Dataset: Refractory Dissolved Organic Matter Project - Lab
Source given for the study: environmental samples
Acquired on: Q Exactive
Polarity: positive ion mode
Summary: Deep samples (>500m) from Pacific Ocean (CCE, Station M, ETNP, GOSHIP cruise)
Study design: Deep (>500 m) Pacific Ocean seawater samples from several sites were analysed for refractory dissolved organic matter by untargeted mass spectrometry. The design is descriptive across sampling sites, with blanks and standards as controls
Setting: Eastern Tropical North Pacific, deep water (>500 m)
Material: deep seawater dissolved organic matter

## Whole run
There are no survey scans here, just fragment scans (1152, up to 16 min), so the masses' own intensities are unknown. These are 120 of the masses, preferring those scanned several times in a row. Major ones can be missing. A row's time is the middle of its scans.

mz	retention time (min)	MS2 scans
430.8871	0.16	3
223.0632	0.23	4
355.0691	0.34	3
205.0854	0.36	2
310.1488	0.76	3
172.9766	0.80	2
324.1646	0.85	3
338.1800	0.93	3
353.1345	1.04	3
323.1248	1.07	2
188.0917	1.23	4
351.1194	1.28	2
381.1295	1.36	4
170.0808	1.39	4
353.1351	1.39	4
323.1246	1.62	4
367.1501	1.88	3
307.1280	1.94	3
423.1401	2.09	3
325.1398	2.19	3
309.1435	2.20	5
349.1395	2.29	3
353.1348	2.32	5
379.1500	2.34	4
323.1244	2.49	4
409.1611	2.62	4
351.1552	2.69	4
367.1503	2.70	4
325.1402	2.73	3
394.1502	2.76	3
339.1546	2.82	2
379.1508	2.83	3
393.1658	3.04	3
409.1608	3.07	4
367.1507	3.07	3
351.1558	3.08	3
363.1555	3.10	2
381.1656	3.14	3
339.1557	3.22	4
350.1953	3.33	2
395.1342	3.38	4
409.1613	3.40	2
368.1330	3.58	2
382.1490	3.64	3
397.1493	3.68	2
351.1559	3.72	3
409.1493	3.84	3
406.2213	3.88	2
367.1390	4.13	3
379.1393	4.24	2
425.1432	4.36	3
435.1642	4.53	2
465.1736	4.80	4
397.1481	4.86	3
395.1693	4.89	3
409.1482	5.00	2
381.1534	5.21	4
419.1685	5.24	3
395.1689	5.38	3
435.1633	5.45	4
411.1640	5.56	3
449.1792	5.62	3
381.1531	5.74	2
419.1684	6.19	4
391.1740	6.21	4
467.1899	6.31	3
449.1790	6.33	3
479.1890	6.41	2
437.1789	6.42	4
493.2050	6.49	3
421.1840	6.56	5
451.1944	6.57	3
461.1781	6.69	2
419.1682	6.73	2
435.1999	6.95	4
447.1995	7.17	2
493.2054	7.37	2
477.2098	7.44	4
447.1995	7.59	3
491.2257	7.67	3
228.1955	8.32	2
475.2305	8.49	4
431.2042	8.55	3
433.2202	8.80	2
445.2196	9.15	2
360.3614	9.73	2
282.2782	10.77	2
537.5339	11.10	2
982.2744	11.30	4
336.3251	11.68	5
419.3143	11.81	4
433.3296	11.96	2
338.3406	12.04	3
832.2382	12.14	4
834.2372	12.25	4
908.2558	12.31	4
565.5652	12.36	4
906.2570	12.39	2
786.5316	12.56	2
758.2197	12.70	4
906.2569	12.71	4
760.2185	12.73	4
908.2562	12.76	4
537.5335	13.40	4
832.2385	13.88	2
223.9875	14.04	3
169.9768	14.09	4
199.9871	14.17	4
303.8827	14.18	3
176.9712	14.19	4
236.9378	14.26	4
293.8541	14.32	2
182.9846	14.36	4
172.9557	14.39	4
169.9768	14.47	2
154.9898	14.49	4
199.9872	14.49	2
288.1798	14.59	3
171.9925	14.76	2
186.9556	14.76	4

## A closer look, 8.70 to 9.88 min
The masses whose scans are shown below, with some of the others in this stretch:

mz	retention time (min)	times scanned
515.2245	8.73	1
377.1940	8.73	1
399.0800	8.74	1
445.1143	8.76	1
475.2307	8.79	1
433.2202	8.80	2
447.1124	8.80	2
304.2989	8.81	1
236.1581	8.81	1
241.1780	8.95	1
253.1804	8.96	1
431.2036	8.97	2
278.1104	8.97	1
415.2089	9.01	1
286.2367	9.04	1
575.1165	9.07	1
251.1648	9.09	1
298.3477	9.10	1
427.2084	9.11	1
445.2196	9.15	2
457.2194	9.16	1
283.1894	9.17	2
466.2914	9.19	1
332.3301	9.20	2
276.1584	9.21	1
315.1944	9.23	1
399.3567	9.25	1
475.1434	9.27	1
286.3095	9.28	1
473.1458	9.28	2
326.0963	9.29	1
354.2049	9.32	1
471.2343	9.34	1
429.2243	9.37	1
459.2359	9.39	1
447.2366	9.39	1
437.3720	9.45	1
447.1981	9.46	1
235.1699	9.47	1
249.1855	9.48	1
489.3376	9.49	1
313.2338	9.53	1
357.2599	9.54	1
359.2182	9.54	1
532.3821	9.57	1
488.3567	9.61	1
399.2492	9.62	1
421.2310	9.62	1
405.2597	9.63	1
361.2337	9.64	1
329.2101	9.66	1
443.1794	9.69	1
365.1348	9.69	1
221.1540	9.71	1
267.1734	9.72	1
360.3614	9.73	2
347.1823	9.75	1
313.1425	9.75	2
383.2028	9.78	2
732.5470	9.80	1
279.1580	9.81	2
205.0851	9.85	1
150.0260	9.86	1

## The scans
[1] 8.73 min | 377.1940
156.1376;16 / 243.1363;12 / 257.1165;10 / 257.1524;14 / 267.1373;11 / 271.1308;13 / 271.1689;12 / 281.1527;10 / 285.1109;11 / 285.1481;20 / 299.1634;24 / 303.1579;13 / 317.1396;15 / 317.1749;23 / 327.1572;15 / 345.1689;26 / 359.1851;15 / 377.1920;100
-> Ion C21H29O6+, likely [M+H]+ of C21H28O6; structure open. Confidence 0.86.
Assigned peaks: 243.1363 C16H19O2+ loss of C5H10O4; 257.1165 C16H17O3+ loss of C5H12O3; 257.1524 C17H21O2+ loss of C4H8O4; 267.1373 C18H19O2+; 271.1308 C17H19O3+ loss of C4H10O3; 271.1689 C18H23O2+ loss of C3H6O4; 281.1527 C19H21O2+; 285.1481 C18H21O3+ loss of C3H8O3; 299.1634 C19H23O3+ loss of C2H6O3; 303.1579 C18H23O4+ loss of C3H6O2; 327.1572 C20H23O4+; 345.1689 C20H25O5+ loss of CH4O; 359.1851 C21H27O5+ loss of H2O; 377.1920 C21H29O6+ (precursor)

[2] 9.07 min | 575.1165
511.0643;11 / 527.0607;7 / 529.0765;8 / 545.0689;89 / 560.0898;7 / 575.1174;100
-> Tentative composition C30H23O12+. Confidence 0.69.
Assigned peaks: 511.0643 C28H15O10+; 527.0607 C28H15O11+; 529.0765 C28H17O11+ loss of C2H6O; 545.0689 C28H17O12+ loss of C2H6; 575.1174 C30H23O12+ (precursor)

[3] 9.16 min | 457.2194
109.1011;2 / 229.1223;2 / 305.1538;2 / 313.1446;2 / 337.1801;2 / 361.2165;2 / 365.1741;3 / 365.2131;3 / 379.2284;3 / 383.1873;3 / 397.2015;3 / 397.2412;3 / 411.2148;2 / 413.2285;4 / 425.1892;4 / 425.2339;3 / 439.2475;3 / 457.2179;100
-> Tentative composition C24H34NaO7+.

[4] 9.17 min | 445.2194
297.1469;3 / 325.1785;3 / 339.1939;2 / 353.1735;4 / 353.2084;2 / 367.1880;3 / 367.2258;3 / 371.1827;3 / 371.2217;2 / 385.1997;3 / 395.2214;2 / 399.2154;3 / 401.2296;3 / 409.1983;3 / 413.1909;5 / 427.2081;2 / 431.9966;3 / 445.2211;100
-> Tentative composition C25H33O7+. A better scan would help confirm this. Confidence 0.52.
Assigned peaks: 297.1469 C19H21O3+ loss of C6H12O4; 325.1785 C21H25O3+ loss of C4H8O4; 339.1939 C22H27O3+ loss of C3H6O4; 353.1735 C22H25O4+ loss of C3H8O3; 353.2084 C23H29O3+ loss of C2H4O4; 367.1880 C23H27O4+ loss of C2H6O3; 367.2258 C24H31O3+ loss of CH2O4; 371.1827 C22H27O5+ loss of C3H6O2; 385.1997 C23H29O5+ loss of C2H4O2; 399.2154 C24H31O5+ loss of CH2O2; 401.2296 C24H33O5+ loss of CO2; 409.1983 C25H29O5+ loss of 2 H2O; 427.2081 C25H31O6+ loss of H2O; 445.2211 C25H33O7+ (precursor)

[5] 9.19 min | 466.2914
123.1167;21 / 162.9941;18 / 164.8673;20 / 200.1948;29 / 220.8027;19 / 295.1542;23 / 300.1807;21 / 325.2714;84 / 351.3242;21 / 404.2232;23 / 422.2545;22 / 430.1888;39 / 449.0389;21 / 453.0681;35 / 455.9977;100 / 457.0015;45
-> lysophosphatidylethanolamine; LPE 17:1; C22H44NO7P; [M+H]+. The chain is known only by its carbons and double bonds.
Assigned peaks: 123.1167 C9H15+; 325.2714 C20H37O3+ loss of C2H8NO4P

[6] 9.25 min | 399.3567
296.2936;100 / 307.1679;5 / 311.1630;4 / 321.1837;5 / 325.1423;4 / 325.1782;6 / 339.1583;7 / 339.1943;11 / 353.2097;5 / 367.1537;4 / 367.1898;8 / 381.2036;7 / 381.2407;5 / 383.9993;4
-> Tentatively pendecamaine, CCCCCCCCCCCCCCCC(=O)NCCC[N+](C)(C)CC(=O)[O-] or a related isomer (C23H46N2O3, [M+H]+). Confidence 0.60.
Assigned peaks: 296.2936 C19H38NO+ loss of C4H9NO2

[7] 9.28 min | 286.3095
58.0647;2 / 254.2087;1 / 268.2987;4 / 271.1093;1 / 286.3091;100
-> Ion C18H40NO+, likely [M+H]+ of C18H39NO; structure open. Confidence 0.88.
Assigned peaks: 58.0647 C3H8N+; 268.2987 C18H38N+ loss of H2O; 286.3091 C18H40NO+ (precursor)

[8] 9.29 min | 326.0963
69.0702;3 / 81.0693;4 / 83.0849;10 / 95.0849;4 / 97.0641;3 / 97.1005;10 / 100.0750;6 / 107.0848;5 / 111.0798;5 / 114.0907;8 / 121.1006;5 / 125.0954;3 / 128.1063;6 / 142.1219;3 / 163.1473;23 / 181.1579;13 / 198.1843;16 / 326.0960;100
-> Fragments with one fitting formula: 128.1063 C7H14NO+, 125.0954 C8H13O+, 121.1006 C9H13+, 114.0907 C6H12NO+, 111.0798 C7H11O+, 107.0848 C8H11+, 100.0750 C5H10NO+, 97.1005 C7H13+, 97.0641 C6H9O+, 95.0849 C7H11+, 83.0849 C6H11+, 81.0693 C6H9+, 69.0702 C5H9+. No formula scored well. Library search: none.

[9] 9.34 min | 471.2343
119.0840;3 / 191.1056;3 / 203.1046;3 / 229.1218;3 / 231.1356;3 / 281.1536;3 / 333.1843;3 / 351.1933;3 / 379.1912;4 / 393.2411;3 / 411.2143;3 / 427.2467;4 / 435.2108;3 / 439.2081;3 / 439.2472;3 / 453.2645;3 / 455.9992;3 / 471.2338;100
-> Tentative composition C25H36NaO7+. Confidence 0.83.
Assigned peaks: 119.0840 C9H11+; 191.1056 C12H15O2+; 229.1218 C15H17O2+; 281.1536 C19H21O2+; 333.1843 C23H25O2+; 351.1933 C23H27O3+; 411.2143 C25H31O5+; 439.2081 C24H32NaO6+ loss of CH4O; 471.2338 C25H36NaO7+ (precursor)

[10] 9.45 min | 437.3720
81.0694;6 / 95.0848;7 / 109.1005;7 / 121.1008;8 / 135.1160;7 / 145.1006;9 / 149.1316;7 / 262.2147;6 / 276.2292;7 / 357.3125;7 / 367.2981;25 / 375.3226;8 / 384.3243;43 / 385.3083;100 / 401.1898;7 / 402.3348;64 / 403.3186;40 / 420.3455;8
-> Losses from the precursor: H2O + NH3 to 402.3348. Fragments with one fitting formula: 149.1316 C11H17+, 145.1006 C11H13+, 135.1160 C10H15+, 121.1008 C9H13+, 109.1005 C8H13+, 95.0848 C7H11+, 81.0694 C6H9+. Formula candidates: C26H49N2O3+ 0.46. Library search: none.

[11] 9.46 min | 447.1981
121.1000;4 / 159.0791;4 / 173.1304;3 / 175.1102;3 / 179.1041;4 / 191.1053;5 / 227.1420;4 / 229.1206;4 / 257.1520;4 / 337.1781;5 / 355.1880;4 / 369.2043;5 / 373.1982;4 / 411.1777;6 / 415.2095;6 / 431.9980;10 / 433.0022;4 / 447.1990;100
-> Tentative composition C22H32NaO8+. Confidence 0.81.
Assigned peaks: 121.1000 C9H13+; 159.0791 C11H11O+; 175.1102 C12H15O+; 179.1041 C9H16NaO2+; 191.1053 C12H15O2+; 227.1420 C16H19O+; 229.1206 C15H17O2+; 257.1520 C17H21O2+ loss of C5H11NaO6; 447.1990 C22H32NaO8+ (precursor)

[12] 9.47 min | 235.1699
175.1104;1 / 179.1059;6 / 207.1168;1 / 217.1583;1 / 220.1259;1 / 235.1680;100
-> Tentative composition C15H23O2+. A better scan would help confirm this. Confidence 0.71.
Assigned peaks: 175.1104 C12H15O+ loss of C3H8O; 179.1059 C11H15O2+ loss of C4H8; 217.1583 C15H21O+ loss of H2O; 235.1680 C15H23O2+ (precursor)

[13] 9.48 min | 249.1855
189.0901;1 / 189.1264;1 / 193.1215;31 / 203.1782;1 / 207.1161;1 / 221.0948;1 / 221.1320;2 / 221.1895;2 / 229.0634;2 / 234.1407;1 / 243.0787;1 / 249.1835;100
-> Tentative composition C16H25O2+. A better scan would help confirm this. Confidence 0.82.
Assigned peaks: 189.1264 C13H17O+ loss of C3H8O; 193.1215 C12H17O2+ loss of C4H8; 203.1782 C15H23+ loss of CH2O2; 221.1895 C15H25O+ loss of CO; 249.1835 C16H25O2+ (precursor)
Ranked candidates for C16H24O2 [M+H]+: 7% 3',5'-Bis(tert-butyl)-4'-hydroxyacetophenone, CC(=O)c1cc(C(C)(C)C)c(O)c(C(C)(C)C)c1; 4% 2,2,4,5-tetramethyl-8-propyl-3,4-dihydrochromen-7-ol, CCCc1c(O)cc(C)c2c1OC(C)(C)CC2C; 89% something else

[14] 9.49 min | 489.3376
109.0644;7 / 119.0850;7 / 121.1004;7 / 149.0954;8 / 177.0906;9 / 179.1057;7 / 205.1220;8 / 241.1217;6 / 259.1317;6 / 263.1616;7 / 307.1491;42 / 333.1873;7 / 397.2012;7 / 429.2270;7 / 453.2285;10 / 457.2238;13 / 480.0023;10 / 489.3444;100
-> Fragments with one fitting formula: 149.0954 C10H13O+, 121.1004 C9H13+, 119.0850 C9H11+, 109.0644 C7H9O+. No formula scored well. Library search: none.

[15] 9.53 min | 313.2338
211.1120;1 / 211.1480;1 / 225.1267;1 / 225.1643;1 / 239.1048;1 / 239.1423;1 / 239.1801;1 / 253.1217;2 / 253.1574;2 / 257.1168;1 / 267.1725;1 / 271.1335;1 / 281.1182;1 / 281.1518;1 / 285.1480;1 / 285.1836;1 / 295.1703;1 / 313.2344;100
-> Tentative composition C16H34NaO4+. Another ion of the same compound would help confirm this.

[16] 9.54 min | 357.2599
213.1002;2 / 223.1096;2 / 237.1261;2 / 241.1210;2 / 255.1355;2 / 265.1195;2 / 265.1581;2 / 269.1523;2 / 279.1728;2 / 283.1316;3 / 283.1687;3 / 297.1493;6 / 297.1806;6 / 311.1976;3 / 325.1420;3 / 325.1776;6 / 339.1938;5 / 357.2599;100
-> Composition C18H38NaO5+; not identified further. Another ion of the same compound would help confirm this.

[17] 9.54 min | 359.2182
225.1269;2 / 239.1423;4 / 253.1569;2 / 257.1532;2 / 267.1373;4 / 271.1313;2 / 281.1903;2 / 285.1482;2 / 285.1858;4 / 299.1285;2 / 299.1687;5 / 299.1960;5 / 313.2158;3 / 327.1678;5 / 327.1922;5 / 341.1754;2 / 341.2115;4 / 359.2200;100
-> Losses from the precursor: CH4O to 327.1922, C2H4O2 to 299.1960. No formula scored well. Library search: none.

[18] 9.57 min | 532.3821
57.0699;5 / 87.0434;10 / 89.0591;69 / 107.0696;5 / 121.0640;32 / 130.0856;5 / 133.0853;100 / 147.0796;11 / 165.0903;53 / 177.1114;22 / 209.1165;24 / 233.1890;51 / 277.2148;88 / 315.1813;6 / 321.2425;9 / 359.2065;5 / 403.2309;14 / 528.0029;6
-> Likely CC(C)(C)CC(C)(C)c1ccc(OCCOCCOCCOCCOCCOCCOCCO)cc1 (C28H50O8, [M+NH4]+). Confidence 0.74. Likely class: Benzene and substituted derivatives.
Assigned peaks: 57.0699 C4H9+; 87.0434 C4H7O2+; 107.0696 C4H11O3+; 121.0640 C8H9O+; 147.0796 C10H11O+; 165.0903 C10H13O2+; 209.1165 C12H17O3+; 233.1890 C16H25O+; 277.2148 C18H29O2+; 403.2309 C20H35O8+ loss of C8H19N
Ranked candidates for C28H50O8 [M+NH4]+: 74% CC(C)(C)CC(C)(C)c1ccc(OCCOCCOCCOCCOCCOCCOCCO)cc1; 26% something else

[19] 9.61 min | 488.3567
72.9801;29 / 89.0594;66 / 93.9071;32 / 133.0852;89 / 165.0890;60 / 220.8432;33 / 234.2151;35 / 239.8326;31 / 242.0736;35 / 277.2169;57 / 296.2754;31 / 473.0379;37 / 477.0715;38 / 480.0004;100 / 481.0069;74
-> Composition C26H50NO7+; not identified further. A better scan would help confirm this.

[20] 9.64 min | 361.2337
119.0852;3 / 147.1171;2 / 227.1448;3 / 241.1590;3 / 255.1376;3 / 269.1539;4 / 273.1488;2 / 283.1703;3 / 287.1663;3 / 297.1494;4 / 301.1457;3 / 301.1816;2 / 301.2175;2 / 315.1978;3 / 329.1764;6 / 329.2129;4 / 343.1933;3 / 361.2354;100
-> Fragments with one fitting formula: 119.0852 C9H11+. No formula scored well. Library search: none.

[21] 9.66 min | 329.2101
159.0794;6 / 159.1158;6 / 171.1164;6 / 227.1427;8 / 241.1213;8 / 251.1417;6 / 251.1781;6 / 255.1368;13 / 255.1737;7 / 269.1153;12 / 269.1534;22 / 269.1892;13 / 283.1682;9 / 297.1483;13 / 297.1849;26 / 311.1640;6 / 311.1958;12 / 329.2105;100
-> Composition C21H29O3+; not identified further. Confidence 1.00.
Assigned peaks: 159.0794 C11H11O+ loss of C10H18O2; 159.1158 C12H15+ loss of C9H14O3; 171.1164 C13H15+ loss of C8H14O3; 227.1427 C16H19O+ loss of C5H10O2; 241.1213 C16H17O2+ loss of C5H12O; 251.1417 C18H19O+; 251.1781 C19H23+ loss of C2H6O3; 255.1368 C17H19O2+ loss of C4H10O; 255.1737 C18H23O+ loss of C3H6O2; 269.1534 C18H21O2+ loss of C3H8O; 269.1892 C19H25O+ loss of C2H4O2; 283.1682 C19H23O2+ loss of C2H6O; 297.1849 C20H25O2+ loss of CH4O; 329.2105 C21H29O3+ (precursor)

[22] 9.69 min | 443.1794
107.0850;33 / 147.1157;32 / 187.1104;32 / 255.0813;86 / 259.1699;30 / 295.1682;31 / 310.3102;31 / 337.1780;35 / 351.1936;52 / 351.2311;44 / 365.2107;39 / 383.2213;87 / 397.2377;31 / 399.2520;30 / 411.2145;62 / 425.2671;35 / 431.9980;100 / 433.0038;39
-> Fragments with one fitting formula: 147.1157 C11H15+, 107.0850 C8H11+. No formula scored well. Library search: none.

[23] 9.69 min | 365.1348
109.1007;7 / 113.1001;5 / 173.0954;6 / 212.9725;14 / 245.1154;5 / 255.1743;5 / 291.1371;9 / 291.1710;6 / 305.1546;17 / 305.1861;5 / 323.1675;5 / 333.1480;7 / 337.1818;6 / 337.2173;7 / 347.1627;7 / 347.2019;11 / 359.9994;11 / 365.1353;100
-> Tentative composition C20H22NaO5+. A better scan would help confirm this.

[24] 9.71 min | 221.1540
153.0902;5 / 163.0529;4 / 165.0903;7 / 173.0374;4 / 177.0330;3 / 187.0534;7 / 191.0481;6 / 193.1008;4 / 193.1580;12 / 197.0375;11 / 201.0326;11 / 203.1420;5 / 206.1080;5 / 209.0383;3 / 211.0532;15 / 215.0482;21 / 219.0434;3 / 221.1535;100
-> Composition C14H21O2+; not identified further. A better scan would help confirm this.

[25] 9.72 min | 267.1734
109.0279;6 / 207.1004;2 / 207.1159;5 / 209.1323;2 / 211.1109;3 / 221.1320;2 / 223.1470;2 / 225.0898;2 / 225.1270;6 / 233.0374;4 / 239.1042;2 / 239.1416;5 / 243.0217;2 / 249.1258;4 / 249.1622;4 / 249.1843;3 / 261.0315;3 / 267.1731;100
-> Tentative composition C19H23O+. Confidence 0.59.
Assigned peaks: 207.1159 C16H15+ loss of C3H8O; 209.1323 C16H17+ loss of C3H6O; 211.1109 C15H15O+ loss of C4H8; 221.1320 C17H17+ loss of C2H6O; 223.1470 C17H19+ loss of C2H4O; 225.1270 C16H17O+ loss of C3H6; 239.1416 C17H19O+ loss of C2H4; 249.1622 C19H21+ loss of H2O; 267.1731 C19H23O+ (precursor)

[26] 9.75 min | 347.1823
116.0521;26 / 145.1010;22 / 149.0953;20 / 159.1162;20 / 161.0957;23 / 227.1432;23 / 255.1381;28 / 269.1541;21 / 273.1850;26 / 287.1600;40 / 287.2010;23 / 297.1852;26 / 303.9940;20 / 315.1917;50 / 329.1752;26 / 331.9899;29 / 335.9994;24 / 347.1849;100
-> Tentative composition C18H28NaO5+.

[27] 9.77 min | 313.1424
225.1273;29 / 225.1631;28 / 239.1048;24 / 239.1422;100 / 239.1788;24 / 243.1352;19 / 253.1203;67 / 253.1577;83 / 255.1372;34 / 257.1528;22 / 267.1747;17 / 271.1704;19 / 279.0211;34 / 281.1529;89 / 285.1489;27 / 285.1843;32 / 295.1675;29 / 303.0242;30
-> Composition C19H21O4+; not identified further.

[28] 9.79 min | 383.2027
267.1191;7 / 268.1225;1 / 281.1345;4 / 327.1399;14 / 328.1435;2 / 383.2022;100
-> Likely Tributyl citrate, CCCCOC(=O)CC(O)(CC(=O)OCCCC)C(=O)OCCCC (C18H32O7, [M+Na]+). Confidence 0.86. Likely class: Carboxylic acids and derivatives.
Assigned peaks: 267.1191 C12H20NaO5+ loss of C6H12O2; 281.1345 C13H22NaO5+ loss of C5H10O2; 327.1399 C14H24NaO7+ loss of C4H8; 383.2022 C18H32NaO7+ (precursor)
Ranked candidates for C18H32O7 [M+Na]+: 86% Tributyl citrate, CCCCOC(=O)CC(O)(CC(=O)OCCCC)C(=O)OCCCC; 6% tris(2-methylpropyl) 2-hydroxypropane-1,2,3-tricarboxylate, CC(C)COC(=O)CC(O)(CC(=O)OCC(C)C)C(=O)OCC(C)C; 8% something else

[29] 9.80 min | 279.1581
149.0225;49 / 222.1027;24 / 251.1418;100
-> Ion C16H23O4+, likely [M+H]+ of C16H22O4; structure open.

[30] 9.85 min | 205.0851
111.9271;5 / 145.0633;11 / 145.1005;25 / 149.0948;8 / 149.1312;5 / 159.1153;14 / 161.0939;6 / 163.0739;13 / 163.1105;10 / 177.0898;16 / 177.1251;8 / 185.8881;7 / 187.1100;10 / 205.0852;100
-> Composition C12H13O3+; not identified further. A better scan would help confirm this. Confidence 0.95.
Assigned peaks: 145.0633 C10H9O+ loss of C2H4O2; 149.0948 C10H13O+ loss of C2O2; 163.0739 C10H11O2+ loss of C2H2O; 177.0898 C11H13O2+ loss of CO; 205.0852 C12H13O3+ (precursor)

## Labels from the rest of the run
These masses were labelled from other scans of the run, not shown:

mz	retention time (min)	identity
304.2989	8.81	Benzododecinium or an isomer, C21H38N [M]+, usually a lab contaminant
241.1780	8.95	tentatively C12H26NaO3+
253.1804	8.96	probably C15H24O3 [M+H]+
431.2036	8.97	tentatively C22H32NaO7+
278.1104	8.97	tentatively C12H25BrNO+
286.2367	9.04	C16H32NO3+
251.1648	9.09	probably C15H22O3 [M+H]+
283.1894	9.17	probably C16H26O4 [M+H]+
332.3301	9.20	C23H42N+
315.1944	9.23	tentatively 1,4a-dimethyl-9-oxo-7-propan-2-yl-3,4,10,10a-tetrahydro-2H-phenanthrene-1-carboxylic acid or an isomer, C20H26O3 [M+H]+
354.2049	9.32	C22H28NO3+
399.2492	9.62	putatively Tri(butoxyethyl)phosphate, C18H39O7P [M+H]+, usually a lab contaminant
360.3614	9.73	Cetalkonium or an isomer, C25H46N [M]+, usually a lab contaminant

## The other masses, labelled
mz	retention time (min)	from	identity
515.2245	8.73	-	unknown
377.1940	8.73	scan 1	probably C21H28O6 [M+H]+
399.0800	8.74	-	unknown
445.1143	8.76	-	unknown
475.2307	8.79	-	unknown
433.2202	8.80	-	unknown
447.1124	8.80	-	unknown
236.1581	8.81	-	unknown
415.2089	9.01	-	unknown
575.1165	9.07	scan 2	tentatively C30H23O12+
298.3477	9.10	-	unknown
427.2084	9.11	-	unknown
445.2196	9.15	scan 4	tentatively C25H33O7+
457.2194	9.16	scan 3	tentatively C24H34NaO7+
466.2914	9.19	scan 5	LPE 17:1, C22H44NO7P [M+H]+
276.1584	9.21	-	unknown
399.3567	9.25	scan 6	tentatively pendecamaine or an isomer, C23H46N2O3 [M+H]+, usually a lab contaminant
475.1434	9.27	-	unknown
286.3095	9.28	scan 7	probably C18H39NO [M+H]+
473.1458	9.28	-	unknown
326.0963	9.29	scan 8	unknown
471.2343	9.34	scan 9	tentatively C25H36NaO7+
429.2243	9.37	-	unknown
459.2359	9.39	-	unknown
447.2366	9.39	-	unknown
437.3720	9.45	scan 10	unknown
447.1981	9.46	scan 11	tentatively C22H32NaO8+
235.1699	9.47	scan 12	tentatively C15H23O2+
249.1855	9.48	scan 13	tentatively C16H25O2+
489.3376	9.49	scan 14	unknown
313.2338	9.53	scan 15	tentatively C16H34NaO4+
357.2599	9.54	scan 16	probably C18H38NaO5+
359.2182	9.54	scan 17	unknown
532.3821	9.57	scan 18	likely CC(C)(C)CC(C)(C)c1ccc(OCCOCCOCCOCCOCCOCCOCCO)cc1, C28H50O8 [M+NH4]+, usually a lab contaminant
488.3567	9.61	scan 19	probably C26H50NO7+
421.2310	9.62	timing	probably [M+Na]+ of the molecule that gives 399.2492 (putatively Tri(butoxyethyl)phosphate), usually a lab contaminant
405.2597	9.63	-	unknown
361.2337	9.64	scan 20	unknown
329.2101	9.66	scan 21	C21H29O3+
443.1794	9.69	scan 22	unknown
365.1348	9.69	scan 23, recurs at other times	tentatively C20H22NaO5+ (perhaps background, or a peak's tail)
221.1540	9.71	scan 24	probably C14H21O2+
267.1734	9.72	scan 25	tentatively C19H23O+
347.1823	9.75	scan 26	tentatively C18H28NaO5+
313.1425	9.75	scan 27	probably C19H21O4+
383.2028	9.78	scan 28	likely Tributyl citrate, C18H32O7 [M+Na]+, usually a lab contaminant
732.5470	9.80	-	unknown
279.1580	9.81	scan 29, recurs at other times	probably C16H22O4 [M+H]+ (perhaps background, or a peak's tail)
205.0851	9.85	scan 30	probably C12H13O3+
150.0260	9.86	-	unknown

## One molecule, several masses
- At 9.62 min, 2 masses probably come from one molecule, putatively Tri(butoxyethyl)phosphate (C18H39O7P), usually a lab contaminant: 399.2492 [M+H]+ and 421.2310 [M+Na]+.